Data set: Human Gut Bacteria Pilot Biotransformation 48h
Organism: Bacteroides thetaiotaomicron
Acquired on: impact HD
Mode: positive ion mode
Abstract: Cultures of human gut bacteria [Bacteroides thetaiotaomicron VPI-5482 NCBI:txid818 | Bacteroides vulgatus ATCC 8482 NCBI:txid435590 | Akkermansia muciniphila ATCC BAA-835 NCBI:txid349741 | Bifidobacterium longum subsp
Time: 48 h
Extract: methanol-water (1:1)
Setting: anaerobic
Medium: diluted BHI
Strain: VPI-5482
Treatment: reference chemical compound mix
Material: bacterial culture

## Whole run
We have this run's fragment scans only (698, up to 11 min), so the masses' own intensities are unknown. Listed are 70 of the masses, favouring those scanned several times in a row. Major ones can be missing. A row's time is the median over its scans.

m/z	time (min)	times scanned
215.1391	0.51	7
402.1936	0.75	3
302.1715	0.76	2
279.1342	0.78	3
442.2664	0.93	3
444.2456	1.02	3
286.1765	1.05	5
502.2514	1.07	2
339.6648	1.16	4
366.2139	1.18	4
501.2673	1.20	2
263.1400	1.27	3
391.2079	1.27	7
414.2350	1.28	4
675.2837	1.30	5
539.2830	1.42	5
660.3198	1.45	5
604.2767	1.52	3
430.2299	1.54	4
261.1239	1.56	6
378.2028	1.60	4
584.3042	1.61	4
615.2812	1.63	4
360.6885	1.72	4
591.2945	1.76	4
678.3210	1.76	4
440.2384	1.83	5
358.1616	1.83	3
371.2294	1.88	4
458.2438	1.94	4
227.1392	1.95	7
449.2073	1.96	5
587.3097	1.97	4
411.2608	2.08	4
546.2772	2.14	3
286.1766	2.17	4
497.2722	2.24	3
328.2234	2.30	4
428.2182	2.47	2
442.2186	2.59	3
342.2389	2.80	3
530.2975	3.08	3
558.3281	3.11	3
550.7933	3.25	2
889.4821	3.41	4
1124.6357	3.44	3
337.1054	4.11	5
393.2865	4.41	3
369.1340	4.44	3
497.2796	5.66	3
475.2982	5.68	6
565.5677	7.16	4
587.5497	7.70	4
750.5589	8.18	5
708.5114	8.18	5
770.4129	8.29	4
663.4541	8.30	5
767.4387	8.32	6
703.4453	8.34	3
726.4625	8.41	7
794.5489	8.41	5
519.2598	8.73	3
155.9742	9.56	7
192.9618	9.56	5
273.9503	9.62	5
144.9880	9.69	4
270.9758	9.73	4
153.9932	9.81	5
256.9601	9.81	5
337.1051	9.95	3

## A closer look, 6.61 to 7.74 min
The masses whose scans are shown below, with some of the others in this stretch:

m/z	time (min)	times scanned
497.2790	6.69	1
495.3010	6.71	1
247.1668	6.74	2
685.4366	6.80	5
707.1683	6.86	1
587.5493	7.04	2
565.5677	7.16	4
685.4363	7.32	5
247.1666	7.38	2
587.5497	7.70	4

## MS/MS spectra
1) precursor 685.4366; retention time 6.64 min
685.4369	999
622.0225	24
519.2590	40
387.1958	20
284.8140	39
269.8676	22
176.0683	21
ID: The ion is C42H63NaO4P+. Another ion of the same compound would help confirm this.

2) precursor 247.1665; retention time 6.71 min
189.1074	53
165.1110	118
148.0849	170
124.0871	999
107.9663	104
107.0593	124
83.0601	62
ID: The ion is C12H19N6+. A better scan would help confirm this. (p = 0.96).
Peaks:
83.0601 C4H7N2+ (C8H12N4 lost)
124.0871 C6H10N3+ (C6H9N3 lost)

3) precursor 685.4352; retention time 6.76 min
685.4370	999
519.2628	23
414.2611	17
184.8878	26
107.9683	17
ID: Tentative composition C42H63NaO4P+. Another ion of the same compound would help confirm this.

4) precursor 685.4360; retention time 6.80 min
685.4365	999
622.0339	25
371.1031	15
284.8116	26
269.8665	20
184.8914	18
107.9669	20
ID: Tentative composition C42H63NaO4P+. Another ion of the same compound would help confirm this.

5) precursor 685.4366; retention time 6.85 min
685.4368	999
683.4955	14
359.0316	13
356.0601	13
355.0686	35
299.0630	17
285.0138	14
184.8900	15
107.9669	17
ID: Reads as siloxane background ion. A better scan would help confirm this. (p = 0.93)

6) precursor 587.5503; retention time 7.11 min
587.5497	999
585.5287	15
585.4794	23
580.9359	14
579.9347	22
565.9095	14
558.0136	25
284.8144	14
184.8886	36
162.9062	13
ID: Reads as inorganic or metal-containing ion. (p = 0.65)

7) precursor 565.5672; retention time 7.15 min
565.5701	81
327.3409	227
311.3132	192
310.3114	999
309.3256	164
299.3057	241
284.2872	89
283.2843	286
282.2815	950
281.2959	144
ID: Tentative composition C36H73N2O2+. The call may need more than this one scan.

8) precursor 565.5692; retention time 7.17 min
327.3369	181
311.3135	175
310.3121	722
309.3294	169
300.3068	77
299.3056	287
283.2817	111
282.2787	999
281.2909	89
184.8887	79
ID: Tentative composition C36H73N2O2+. The call may need more than this one scan. (p = 0.67).
Ranked candidates for C36H72N2O2 [M+H]+:
N-[2-(hexadecanoylamino)ethyl]octadecanamide, CCCCCCCCCCCCCCCCCC(=O)NCCNC(=O)CCCCCCCCCCCCCCC, p=10%
CCCCCCCCCCCCCCCC(=O)NCCN(CC)C(=O)CCCCCCCCCCCCCCC (in silico), p=4%
other, p=86%
Peaks:
282.2787 C18H36NO+
299.3056 C18H39N2O+
327.3369 C20H43N2O+

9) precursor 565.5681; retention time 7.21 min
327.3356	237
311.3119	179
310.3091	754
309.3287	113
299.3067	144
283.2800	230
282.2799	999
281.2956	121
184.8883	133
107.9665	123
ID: Tentative composition C36H73N2O2+. The call may need more than this one scan. (p = 0.77).
Ranked candidates for C36H72N2O2 [M+H]+:
N-[2-(hexadecanoylamino)ethyl]octadecanamide, CCCCCCCCCCCCCCCCCC(=O)NCCNC(=O)CCCCCCCCCCCCCCC, p=11%
CCCCCCCCCCCCCCCC(=O)NCCN(CC)C(=O)CCCCCCCCCCCCCCC (in silico), p=5%
other, p=84%
Peaks:
281.2956 C18H37N2+
282.2799 C18H36NO+
299.3067 C18H39N2O+
310.3091 C20H40NO+
327.3356 C20H43N2O+

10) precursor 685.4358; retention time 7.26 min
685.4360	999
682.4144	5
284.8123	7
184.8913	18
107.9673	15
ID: Reads as siloxane background ion. A better scan would help confirm this. (p = 0.88)

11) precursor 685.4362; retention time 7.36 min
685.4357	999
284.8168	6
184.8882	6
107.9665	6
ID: Reads as siloxane background ion. A better scan would help confirm this. (p = 0.91)

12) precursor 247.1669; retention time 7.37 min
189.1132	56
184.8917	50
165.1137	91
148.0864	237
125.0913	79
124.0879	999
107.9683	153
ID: The ion is C12H19N6+. A better scan would help confirm this.

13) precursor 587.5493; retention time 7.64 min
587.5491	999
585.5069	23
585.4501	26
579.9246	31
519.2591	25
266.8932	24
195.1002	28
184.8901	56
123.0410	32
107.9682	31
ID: Reads as inorganic or metal-containing ion. A better scan would help confirm this. (p = 0.78)

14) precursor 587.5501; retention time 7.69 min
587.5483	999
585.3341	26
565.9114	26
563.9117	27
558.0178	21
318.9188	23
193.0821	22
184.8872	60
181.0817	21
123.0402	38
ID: Reads as inorganic or metal-containing ion. A better scan would help confirm this. (p = 0.77)

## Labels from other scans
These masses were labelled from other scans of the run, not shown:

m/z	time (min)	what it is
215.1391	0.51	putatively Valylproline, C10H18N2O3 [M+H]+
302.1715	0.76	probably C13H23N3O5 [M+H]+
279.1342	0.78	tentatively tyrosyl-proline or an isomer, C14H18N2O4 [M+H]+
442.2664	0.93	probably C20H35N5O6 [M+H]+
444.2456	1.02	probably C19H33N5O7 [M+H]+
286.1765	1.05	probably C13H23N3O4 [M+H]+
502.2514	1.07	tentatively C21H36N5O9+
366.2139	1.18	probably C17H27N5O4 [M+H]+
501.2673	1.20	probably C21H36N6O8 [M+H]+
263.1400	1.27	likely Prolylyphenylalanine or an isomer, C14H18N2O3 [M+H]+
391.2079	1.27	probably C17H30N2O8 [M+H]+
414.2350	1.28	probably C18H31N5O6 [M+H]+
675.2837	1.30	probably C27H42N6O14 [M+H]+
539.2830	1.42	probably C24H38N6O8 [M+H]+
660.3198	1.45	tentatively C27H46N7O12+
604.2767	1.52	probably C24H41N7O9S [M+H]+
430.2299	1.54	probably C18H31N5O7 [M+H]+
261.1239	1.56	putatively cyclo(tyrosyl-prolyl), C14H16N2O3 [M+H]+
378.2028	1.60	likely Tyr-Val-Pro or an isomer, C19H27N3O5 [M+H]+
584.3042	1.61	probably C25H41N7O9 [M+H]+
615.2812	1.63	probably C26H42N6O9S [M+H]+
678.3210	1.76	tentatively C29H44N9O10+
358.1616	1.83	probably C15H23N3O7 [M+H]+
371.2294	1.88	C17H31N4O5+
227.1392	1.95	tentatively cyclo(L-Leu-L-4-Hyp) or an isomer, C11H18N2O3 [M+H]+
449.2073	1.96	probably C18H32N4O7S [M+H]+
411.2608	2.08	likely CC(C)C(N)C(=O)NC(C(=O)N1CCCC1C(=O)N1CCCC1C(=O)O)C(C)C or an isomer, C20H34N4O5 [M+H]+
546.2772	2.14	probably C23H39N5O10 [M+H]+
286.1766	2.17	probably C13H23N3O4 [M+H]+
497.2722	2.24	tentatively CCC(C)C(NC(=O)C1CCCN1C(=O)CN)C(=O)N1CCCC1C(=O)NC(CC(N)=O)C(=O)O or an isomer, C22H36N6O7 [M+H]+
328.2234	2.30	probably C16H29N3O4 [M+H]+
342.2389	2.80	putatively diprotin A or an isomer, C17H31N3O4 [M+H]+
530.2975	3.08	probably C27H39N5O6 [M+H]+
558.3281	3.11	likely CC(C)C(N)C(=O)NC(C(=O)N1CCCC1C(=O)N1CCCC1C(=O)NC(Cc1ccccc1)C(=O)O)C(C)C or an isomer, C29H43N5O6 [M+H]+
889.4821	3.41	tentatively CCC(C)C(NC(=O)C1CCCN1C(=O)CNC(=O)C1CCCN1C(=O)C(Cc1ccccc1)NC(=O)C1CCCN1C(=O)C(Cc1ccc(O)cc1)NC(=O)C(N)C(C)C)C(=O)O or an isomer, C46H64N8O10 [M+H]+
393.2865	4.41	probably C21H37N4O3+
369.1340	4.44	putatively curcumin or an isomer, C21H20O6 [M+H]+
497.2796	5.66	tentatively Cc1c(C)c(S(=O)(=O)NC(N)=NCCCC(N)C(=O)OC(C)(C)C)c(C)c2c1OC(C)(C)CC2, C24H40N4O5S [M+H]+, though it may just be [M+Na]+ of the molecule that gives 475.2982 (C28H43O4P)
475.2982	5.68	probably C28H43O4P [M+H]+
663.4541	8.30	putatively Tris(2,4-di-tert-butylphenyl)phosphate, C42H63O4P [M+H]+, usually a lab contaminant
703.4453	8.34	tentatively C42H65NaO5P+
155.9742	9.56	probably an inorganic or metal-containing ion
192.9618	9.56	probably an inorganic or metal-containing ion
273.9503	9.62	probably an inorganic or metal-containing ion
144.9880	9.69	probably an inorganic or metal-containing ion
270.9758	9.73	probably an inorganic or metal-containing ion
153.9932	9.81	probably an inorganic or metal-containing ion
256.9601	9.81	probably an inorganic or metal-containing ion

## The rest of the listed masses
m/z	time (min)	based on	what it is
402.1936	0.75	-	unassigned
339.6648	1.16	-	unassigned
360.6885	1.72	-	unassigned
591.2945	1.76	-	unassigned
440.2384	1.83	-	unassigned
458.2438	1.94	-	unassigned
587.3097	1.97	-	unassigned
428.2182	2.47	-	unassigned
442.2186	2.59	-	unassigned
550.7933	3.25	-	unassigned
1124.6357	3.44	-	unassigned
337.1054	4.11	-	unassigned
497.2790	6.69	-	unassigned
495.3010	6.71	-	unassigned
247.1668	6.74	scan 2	probably C12H19N6+
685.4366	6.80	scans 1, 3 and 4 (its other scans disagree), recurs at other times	probably C42H63NaO4P+ (perhaps background, or a peak's tail)
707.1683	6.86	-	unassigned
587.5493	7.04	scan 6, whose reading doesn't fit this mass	unassigned
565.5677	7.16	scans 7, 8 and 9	tentatively C36H73N2O2+
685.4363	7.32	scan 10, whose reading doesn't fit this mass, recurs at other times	unassigned (perhaps background, or a peak's tail)
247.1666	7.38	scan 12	probably C12H19N6+
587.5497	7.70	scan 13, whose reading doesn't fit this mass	unassigned
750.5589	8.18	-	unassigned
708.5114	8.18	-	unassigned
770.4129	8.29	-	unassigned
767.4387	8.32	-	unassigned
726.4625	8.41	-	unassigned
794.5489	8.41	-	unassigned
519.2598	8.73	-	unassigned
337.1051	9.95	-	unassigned